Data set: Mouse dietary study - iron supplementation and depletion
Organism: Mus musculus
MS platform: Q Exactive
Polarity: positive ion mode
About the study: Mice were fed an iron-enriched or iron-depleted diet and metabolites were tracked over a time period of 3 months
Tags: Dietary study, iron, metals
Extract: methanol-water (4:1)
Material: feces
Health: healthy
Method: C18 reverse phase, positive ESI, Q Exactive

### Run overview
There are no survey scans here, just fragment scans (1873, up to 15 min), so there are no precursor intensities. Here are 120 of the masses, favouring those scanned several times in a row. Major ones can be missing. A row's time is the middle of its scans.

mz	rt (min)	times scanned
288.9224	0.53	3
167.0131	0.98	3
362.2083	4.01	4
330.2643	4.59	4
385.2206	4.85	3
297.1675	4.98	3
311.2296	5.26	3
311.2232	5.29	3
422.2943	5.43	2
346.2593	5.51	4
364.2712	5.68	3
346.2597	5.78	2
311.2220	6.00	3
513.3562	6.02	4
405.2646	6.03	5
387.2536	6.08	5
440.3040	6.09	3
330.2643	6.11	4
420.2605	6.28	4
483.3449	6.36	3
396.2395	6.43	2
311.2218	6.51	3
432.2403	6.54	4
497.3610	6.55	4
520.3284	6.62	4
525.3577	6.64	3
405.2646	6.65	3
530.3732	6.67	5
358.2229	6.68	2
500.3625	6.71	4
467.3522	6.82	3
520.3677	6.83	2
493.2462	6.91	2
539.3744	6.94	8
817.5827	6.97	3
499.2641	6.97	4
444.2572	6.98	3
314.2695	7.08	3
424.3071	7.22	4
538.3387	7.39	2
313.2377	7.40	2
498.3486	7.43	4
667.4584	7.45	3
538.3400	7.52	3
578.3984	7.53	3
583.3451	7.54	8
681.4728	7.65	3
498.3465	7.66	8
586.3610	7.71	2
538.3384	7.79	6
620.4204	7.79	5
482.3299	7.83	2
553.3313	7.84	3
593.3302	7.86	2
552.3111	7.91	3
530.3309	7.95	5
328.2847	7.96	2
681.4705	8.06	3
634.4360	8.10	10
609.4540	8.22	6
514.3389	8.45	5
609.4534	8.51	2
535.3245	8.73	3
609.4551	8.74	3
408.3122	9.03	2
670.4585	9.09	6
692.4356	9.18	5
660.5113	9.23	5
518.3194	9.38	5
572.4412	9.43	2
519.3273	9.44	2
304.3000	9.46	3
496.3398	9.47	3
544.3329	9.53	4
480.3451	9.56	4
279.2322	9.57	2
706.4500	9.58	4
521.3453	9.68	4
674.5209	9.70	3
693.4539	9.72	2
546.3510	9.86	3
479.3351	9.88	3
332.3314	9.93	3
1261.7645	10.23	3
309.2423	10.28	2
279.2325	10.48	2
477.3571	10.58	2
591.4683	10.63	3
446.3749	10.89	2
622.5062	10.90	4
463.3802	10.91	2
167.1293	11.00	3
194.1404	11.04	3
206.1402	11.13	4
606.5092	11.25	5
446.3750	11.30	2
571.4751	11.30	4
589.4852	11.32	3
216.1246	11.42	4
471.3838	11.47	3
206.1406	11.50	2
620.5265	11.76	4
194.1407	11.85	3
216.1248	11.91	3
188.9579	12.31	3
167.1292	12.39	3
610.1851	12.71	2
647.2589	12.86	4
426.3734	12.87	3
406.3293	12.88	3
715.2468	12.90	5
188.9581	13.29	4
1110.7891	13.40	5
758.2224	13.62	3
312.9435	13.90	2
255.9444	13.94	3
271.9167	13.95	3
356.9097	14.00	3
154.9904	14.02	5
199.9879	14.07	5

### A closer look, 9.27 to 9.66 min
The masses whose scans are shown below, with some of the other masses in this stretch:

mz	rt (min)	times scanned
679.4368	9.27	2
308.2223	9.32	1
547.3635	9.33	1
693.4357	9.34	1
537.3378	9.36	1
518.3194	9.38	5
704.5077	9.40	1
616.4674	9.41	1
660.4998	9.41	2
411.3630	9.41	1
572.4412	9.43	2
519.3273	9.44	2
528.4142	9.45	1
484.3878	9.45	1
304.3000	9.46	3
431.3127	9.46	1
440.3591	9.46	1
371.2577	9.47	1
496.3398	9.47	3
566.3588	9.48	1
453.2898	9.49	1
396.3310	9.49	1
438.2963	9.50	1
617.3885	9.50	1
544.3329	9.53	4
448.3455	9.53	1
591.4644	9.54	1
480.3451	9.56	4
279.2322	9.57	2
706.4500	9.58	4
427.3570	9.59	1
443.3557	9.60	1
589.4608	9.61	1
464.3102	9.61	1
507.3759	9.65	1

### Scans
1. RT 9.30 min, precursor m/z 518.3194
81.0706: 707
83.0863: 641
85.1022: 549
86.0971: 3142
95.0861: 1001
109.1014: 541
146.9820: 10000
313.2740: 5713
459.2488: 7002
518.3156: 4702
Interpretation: Tentatively the lipid LPC 16:0 (C24H50NO7P, [M+Na]+). (p = 0.62).
Annotated peaks:
  81.0706 C6H9+
  83.0863 C6H11+
  85.1022 C6H13+
  86.0971 C5H12N+
  95.0861 C7H11+
  109.1014 C8H13+
  146.9820 C2H5NaO4P+
  313.2740 C19H37O3+
  459.2488 C21H41NaO7P+ (C3H9N lost)

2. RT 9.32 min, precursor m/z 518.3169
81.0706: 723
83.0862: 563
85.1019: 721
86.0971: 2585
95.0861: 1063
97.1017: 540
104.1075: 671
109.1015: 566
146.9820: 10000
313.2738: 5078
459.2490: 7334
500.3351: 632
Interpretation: Low-mass fragments fit 109.1015 C8H13+, 104.1075 C5H14NO+, 97.1017 C7H13+, 95.0861 C7H11+, 86.0971 C5H12N+, 85.1019 C6H13+, 83.0862 C6H11+, 81.0706 C6H9+. Often a marker: 86.0971 (leucine or isoleucine immonium); isomers are possible. Formula: undetermined. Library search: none.

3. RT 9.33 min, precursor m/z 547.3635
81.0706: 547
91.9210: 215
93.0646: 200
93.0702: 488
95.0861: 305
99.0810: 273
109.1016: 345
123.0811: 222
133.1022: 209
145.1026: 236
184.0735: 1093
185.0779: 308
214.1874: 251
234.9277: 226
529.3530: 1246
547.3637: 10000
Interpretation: Neutral losses: H2O to 529.3530. Low-mass fragments fit 133.1022 C10H13+, 123.0811 C8H11O+, 109.1016 C8H13+, 99.0810 C6H11O+, 95.0861 C7H11+, 93.0702 C7H9+, 81.0706 C6H9+. Formula: undetermined. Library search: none.

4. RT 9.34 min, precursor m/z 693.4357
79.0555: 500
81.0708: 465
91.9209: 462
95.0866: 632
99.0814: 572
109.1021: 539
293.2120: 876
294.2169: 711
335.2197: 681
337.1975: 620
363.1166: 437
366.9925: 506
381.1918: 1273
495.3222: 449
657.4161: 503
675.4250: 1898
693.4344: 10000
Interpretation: Neutral losses: H2O to 675.4250, 2 H2O to 657.4161. Low-mass fragments fit 109.1021 C8H13+, 99.0814 C6H11O+, 95.0866 C7H11+, 81.0708 C6H9+. Formula: undetermined. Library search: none.

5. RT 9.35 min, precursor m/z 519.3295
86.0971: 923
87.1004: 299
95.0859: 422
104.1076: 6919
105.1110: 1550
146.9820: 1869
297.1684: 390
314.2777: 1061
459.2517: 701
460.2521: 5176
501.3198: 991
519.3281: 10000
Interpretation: Neutral losses: H2O to 501.3198. Low-mass fragments fit 104.1076 C5H14NO+, 95.0859 C7H11+, 86.0971 C5H12N+. Often a marker: 104.1076 (choline); isomers are possible. Formula: undetermined. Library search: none.

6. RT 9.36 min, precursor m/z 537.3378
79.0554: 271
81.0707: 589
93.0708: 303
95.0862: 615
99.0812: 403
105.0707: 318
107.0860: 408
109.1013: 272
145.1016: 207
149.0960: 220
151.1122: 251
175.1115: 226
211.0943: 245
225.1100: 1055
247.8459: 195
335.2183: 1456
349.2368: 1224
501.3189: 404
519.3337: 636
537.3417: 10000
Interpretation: Best ion formula, uncertain: C28H50NaO8+. A better scan would help confirm this. (p = 0.60).
Annotated peaks:
  79.0554 C6H7+
  81.0707 C6H9+
  93.0708 C7H9+
  95.0862 C7H11+
  99.0812 C6H11O+
  105.0707 C8H9+
  107.0860 C8H11+
  109.1013 C8H13+
  145.1016 C11H13+
  149.0960 C10H13O+
  151.1122 C10H15O+
  175.1115 C12H15O+
  211.0943 C9H16NaO4+
  225.1100 C10H18NaO4+
  519.3337 C28H48NaO7+ (H2O lost)
  537.3417 C28H50NaO8+ precursor

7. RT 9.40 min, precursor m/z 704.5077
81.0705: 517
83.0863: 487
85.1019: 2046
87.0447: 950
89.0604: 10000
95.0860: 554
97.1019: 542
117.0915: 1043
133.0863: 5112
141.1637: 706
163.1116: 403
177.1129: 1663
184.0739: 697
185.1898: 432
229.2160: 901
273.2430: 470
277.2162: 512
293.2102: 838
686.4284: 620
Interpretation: Low-mass fragments fit 141.1637 C10H21+, 117.0915 C6H13O2+, 97.1019 C7H13+, 95.0860 C7H11+, 89.0604 C4H9O2+, 87.0447 C4H7O2+, 85.1019 C6H13+, 81.0705 C6H9+. Often a marker: 89.0604 (polyethylene glycol unit); isomers are possible. Formula: undetermined. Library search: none.

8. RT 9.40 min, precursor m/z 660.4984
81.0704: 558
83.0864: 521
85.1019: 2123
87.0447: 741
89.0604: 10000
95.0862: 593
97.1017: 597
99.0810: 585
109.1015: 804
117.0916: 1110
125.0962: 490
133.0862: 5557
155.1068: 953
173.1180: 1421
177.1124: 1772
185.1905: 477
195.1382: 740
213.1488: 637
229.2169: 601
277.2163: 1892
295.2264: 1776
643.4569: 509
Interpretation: Low-mass fragments fit 173.1180 C9H17O3+, 117.0916 C6H13O2+, 109.1015 C8H13+, 99.0810 C6H11O+, 97.1017 C7H13+, 95.0862 C7H11+, 89.0604 C4H9O2+, 87.0447 C4H7O2+, 85.1019 C6H13+, 83.0864 C6H11+, 81.0704 C6H9+. Often a marker: 89.0604 (polyethylene glycol unit); isomers are possible. Formula: undetermined. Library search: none.

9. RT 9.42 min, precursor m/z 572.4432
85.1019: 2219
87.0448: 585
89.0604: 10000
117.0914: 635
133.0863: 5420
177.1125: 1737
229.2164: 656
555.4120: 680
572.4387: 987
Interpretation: Low-mass fragments fit 117.0914 C6H13O2+, 89.0604 C4H9O2+, 87.0448 C4H7O2+, 85.1019 C6H13+. Often a marker: 89.0604 (polyethylene glycol unit); isomers are possible. Formula: undetermined. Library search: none.

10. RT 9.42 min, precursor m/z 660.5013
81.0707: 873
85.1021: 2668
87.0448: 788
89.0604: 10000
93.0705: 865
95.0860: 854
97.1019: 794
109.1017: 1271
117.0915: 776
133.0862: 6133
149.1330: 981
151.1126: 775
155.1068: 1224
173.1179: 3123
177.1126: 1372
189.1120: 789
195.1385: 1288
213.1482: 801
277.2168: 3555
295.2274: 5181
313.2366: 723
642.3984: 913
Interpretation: Low-mass fragments fit 173.1179 C9H17O3+, 151.1126 C10H15O+, 149.1330 C11H17+, 117.0915 C6H13O2+, 109.1017 C8H13+, 97.1019 C7H13+, 95.0860 C7H11+, 93.0705 C7H9+, 89.0604 C4H9O2+, 87.0448 C4H7O2+, 85.1021 C6H13+, 81.0707 C6H9+. Often a marker: 89.0604 (polyethylene glycol unit); isomers are possible. Formula: undetermined. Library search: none.

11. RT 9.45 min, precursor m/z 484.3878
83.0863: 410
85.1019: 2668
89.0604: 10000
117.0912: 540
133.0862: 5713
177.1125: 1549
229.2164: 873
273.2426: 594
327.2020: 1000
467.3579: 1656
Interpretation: [M+NH4]+ of C24H50O8; a weak lead is CCCCCCCCCCOCCOCCOCCOCCOCCOCCOCCO or something close to it. (p = 0.66). Likely class: Organooxygen compounds.
Annotated peaks:
  83.0863 C6H11+
  85.1019 C6H13+
  89.0604 C4H9O2+
  117.0912 C6H13O2+
  133.0862 C6H13O3+
  177.1125 C8H17O4+
  229.2164 C14H29O2+
  327.2020 C14H31O8+ (C10H23N lost)
  467.3579 C24H51O8+ (NH3 lost)

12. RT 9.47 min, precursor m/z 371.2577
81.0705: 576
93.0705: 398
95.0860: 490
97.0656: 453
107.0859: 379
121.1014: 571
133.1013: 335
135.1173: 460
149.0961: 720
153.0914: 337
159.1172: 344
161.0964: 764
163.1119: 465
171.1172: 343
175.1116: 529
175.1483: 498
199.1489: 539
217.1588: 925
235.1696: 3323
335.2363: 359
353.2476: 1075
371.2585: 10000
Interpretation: Likely 3-oxochola-4,6-dien-24-oate, CC(CCC(=O)O)C1CCC2C3C=CC4=CC(=O)CCC4(C)C3CCC12C (C24H34O3, [M+H]+). (p = 0.85). Likely class: Steroids and steroid derivatives.
Annotated peaks:
  81.0705 C6H9+
  93.0705 C7H9+
  95.0860 C7H11+
  97.0656 C6H9O+
  107.0859 C8H11+
  121.1014 C9H13+
  133.1013 C10H13+
  135.1173 C10H15+
  149.0961 C10H13O+
  153.0914 C9H13O2+
  159.1172 C12H15+
  161.0964 C11H13O+
  163.1119 C11H15O+
  171.1172 C13H15+
  175.1116 C12H15O+ (C12H20O2 lost)
  175.1483 C13H19+ (C11H16O3 lost)
  199.1489 C15H19+ (C9H16O3 lost)
  217.1588 C15H21O+ (C9H14O2 lost)
  235.1696 C15H23O2+ (C9H12O lost)
  353.2476 C24H33O2+ (H2O lost)
  371.2585 C24H35O3+ precursor
Structure candidates for C24H34O3 [M+H]+, most likely first:
  3-oxochola-4,6-dien-24-oate, CC(CCC(=O)O)C1CCC2C3C=CC4=CC(=O)CCC4(C)C3CCC12C: 85%
  C=CCC1CC2=CC(=O)CCC2(C)C2CCC3(C)C(CC(=O)O)CCC3C12: 3%
  other: 12%

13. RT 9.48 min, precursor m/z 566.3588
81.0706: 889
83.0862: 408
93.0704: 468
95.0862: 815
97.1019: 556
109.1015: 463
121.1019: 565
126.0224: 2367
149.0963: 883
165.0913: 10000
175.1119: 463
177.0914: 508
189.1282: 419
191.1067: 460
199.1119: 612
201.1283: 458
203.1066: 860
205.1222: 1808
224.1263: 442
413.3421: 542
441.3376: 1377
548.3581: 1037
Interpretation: Low-mass fragments fit 121.1019 C9H13+, 97.1019 C7H13+, 95.0862 C7H11+, 81.0706 C6H9+. Tentative formulas, best first: C33H48N3O5+ 0.10. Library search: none.

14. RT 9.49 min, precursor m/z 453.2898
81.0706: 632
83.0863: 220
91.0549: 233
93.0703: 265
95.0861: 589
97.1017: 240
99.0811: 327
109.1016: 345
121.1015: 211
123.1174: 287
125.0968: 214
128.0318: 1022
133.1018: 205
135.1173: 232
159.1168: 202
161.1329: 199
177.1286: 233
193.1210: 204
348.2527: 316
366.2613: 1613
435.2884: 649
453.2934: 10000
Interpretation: Low-mass fragments fit 161.1329 C12H17+, 159.1168 C12H15+, 135.1173 C10H15+, 133.1018 C10H13+, 125.0968 C8H13O+, 123.1174 C9H15+, 121.1015 C9H13+, 109.1016 C8H13+, 99.0811 C6H11O+, 97.1017 C7H13+, 95.0861 C7H11+, 93.0703 C7H9+, 91.0549 C7H7+, 83.0863 C6H11+, 81.0706 C6H9+. Formula: undetermined. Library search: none.

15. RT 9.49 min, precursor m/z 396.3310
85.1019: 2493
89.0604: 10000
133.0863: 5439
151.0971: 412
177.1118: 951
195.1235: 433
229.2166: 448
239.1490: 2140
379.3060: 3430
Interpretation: [M+NH4]+ of C20H42O6; a weak lead is 2-[2-[2-[2-(2-decoxyethoxy)ethoxy]ethoxy]ethoxy]ethanol, CCCCCCCCCCOCCOCCOCCOCCOCCO or something close to it. (p = 0.56). Likely class: Organooxygen compounds.
Annotated peaks:
  85.1019 C6H13+
  89.0604 C4H9O2+
  133.0863 C6H13O3+
  151.0971 C6H15O4+
  177.1118 C8H17O4+
  195.1235 C8H19O5+
  239.1490 C10H23O6+ (C10H23N lost)
  379.3060 C20H43O6+ (NH3 lost)

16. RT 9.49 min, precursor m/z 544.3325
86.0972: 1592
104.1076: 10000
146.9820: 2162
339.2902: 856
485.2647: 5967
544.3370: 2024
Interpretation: Low-mass fragments fit 104.1076 C5H14NO+, 86.0972 C5H12N+. Often a marker: 104.1076 (choline), 86.0972 (leucine or isoleucine immonium); isomers are possible. Formula: undetermined. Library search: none.

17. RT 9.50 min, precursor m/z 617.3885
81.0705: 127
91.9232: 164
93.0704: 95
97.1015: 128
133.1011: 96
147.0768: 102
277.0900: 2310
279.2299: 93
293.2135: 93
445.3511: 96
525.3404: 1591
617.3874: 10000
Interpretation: Best ion formula, uncertain: C30H58NaO11+. (p = 0.58).
Annotated peaks:
  81.0705 C6H9+
  93.0704 C7H9+
  97.1015 C7H13+
  133.1011 C10H13+
  277.0900 C9H18NaO8+
  279.2299 C16H32NaO2+
  293.2135 C18H29O3+
  525.3404 C27H50NaO8+ (C3H8O3 lost)
  617.3874 C30H58NaO11+ precursor

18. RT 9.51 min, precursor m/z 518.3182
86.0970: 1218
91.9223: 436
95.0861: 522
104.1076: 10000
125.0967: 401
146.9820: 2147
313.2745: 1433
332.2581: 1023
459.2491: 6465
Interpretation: Best ion formula, uncertain: C22H48NO12+. This spectrum alone may not be enough to confirm it. (p = 0.58).
Annotated peaks:
  95.0861 C7H11+
  125.0967 C8H13O+
  313.2745 C19H37O3+

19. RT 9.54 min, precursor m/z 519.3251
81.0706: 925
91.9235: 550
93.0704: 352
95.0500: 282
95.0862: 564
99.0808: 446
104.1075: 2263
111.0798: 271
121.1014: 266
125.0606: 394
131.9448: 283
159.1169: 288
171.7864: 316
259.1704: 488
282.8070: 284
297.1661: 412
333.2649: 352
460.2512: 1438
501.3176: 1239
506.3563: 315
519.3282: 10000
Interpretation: Tentatively the lipid LPC 16:0 (C24H50NO7P, [M+Na]+). The selected precursor is its M+1 isotope peak. (p = 0.65)

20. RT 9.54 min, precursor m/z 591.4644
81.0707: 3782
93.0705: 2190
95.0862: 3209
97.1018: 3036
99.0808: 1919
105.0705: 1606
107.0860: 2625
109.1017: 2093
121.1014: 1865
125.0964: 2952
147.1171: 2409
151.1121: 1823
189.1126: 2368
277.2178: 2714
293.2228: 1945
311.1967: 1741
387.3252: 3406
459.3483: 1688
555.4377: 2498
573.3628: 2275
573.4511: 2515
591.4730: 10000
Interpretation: Tentative formulas, best first: C36H63O6+ 0.85. The first would be C36H62O6 as [M+H]+. Assuming C36H63O6+: assigned ions: 573.4511 C36H61O5+, 459.3483 C29H47O4+, 387.3252 C26H43O2+, 277.2178 C18H29O2+, 189.1126 C9H17O4+, 151.1121 C10H15O+, 147.1171 C11H15+, 125.0964 C8H13O+, 121.1014 C9H13+, 109.1017 C8H13+, 107.0860 C8H11+, 105.0705 C8H9+, 99.0808 C6H11O+, 97.1018 C7H13+, 95.0862 C7H11+, 93.0705 C7H9+, 81.0707 C6H9+. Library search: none.

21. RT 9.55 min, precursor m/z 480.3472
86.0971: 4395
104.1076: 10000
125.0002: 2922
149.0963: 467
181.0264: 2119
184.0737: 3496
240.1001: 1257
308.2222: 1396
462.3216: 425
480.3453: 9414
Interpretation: Best ion formula, uncertain: C24H51NO6P+. A better scan would help confirm this. (p = 0.69).
Annotated peaks:
  86.0971 C5H12N+
  104.1076 C5H14NO+
  125.0002 C2H6O4P+
  149.0963 C10H13O+
  181.0264 C5H10O5P+
  184.0737 C5H15NO4P+
  240.1001 C8H19NO5P+
  480.3453 C24H51NO6P+ precursor

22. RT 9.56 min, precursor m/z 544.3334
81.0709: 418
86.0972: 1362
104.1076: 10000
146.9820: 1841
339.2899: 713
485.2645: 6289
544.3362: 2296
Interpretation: Low-mass fragments fit 104.1076 C5H14NO+, 86.0972 C5H12N+. Often a marker: 104.1076 (choline); isomers are possible. Formula: undetermined. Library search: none.

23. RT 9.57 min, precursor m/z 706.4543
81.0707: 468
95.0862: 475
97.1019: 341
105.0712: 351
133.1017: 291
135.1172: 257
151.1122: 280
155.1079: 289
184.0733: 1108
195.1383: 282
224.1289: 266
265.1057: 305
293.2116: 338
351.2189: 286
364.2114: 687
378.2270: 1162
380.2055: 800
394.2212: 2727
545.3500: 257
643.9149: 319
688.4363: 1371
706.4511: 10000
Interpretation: Low-mass fragments fit 155.1079 C9H15O2+, 135.1172 C10H15+, 133.1017 C10H13+, 97.1019 C7H13+, 95.0862 C7H11+, 81.0707 C6H9+. Formula: undetermined. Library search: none.

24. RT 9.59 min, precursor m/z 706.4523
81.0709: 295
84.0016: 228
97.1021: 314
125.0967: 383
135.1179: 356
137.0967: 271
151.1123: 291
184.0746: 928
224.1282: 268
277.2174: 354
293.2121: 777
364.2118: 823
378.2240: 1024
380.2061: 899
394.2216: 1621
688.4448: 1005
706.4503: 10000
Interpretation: Neutral losses: H2O to 688.4448. Tentative formulas, best first: C39H64NO10+ 0.81. The first would be C39H63NO10 as [M+H]+. Assuming C39H64NO10+: fragment formulas: 688.4448 C39H62NO9+, 378.2240 C28H28N+, 364.2118 C20H30NO5+, 293.2121 C18H29O3+, 277.2174 C18H29O2+, 224.1282 C12H18NO3+, 151.1123 C10H15O+, 137.0967 C9H13O+, 135.1179 C10H15+, 125.0967 C8H13O+, 97.1021 C7H13+, 81.0709 C6H9+. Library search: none.

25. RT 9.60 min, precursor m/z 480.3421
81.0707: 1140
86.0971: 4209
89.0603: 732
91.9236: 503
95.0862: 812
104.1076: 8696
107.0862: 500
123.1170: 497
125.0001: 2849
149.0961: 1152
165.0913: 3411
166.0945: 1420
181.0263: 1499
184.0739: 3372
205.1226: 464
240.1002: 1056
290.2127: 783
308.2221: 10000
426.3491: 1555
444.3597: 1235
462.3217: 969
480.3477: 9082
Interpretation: Low-mass fragments fit 107.0862 C8H11+, 104.1076 C5H14NO+, 95.0862 C7H11+, 89.0603 C4H9O2+, 86.0971 C5H12N+, 81.0707 C6H9+. Often a marker: 104.1076 (choline); isomers are possible. Formula: undetermined. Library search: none.

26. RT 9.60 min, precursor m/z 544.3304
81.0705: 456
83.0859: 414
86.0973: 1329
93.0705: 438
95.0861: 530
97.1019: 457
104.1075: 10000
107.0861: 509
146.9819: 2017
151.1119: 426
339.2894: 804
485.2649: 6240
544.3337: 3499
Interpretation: Low-mass fragments fit 107.0861 C8H11+, 104.1075 C5H14NO+, 95.0861 C7H11+, 86.0973 C5H12N+. Often a marker: 104.1075 (choline); isomers are possible. Formula: undetermined. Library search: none.

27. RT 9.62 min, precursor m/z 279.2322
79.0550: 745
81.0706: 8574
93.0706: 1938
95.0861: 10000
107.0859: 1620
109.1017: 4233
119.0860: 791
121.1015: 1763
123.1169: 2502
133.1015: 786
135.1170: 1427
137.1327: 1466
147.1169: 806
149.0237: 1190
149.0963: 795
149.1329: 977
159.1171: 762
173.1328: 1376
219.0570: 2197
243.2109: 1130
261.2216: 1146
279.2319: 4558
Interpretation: Probably FA 18:3, C18H30O2, as [M+H]+. (p = 0.82).
Annotated peaks:
  79.0550 C6H7+
  81.0706 C6H9+ (C12H22O2 lost)
  93.0706 C7H9+ (C11H22O2 lost)
  95.0861 C7H11+ (C11H20O2 lost)
  107.0859 C8H11+ (C10H20O2 lost)
  109.1017 C8H13+ (C10H18O2 lost)
  119.0860 C9H11+ (C9H20O2 lost)
  121.1015 C9H13+ (C9H18O2 lost)
  123.1169 C9H15+ (C9H16O2 lost)
  133.1015 C10H13+ (C8H18O2 lost)
  135.1170 C10H15+ (C8H16O2 lost)
  137.1327 C10H17+ (C8H14O2 lost)
  147.1169 C11H15+ (C7H16O2 lost)
  149.0963 C10H13O+ (C8H18O lost)
  149.1329 C11H17+ (C7H14O2 lost)
  243.2109 C18H27+ (2 H2O lost)
  261.2216 C18H29O+ (H2O lost)
  279.2319 C18H31O2+ precursor

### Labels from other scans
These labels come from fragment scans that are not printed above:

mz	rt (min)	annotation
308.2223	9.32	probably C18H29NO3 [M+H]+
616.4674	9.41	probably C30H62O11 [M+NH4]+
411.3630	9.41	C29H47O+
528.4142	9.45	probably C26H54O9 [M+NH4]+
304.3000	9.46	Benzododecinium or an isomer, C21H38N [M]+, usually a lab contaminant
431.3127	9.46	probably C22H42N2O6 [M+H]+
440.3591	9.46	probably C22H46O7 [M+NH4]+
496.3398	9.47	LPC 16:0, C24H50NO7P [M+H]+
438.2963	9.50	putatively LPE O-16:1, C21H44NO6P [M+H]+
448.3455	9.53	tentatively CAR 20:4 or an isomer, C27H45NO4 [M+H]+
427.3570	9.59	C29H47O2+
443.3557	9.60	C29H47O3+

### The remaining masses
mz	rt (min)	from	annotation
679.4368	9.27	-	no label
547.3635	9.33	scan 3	no label
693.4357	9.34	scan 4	no label
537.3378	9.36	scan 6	tentatively C28H50NaO8+
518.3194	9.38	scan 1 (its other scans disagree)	tentatively LPC 16:0, C24H50NO7P [M+Na]+
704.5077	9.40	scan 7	no label
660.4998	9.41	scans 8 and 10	no label
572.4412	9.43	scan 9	no label
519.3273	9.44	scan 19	perhaps an isotope peak of C24H50NNaO7P+
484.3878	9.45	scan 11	tentatively CCCCCCCCCCOCCOCCOCCOCCOCCOCCOCCO or an isomer, C24H50O8 [M+NH4]+, usually a lab contaminant
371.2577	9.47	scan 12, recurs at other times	likely 3-oxochola-4,6-dien-24-oate, C24H34O3 [M+H]+ (perhaps background, or a peak's tail)
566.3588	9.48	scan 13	no label
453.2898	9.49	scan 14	no label
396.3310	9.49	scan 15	tentatively 2-[2-[2-[2-(2-decoxyethoxy)ethoxy]ethoxy]ethoxy]ethanol or an isomer, C20H42O6 [M+NH4]+, usually a lab contaminant
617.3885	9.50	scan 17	tentatively C30H58NaO11+
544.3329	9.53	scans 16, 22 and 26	no label
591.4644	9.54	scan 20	no label
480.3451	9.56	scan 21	tentatively C24H51NO6P+
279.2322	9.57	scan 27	likely FA 18:3, C18H30O2 [M+H]+
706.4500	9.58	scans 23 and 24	no label
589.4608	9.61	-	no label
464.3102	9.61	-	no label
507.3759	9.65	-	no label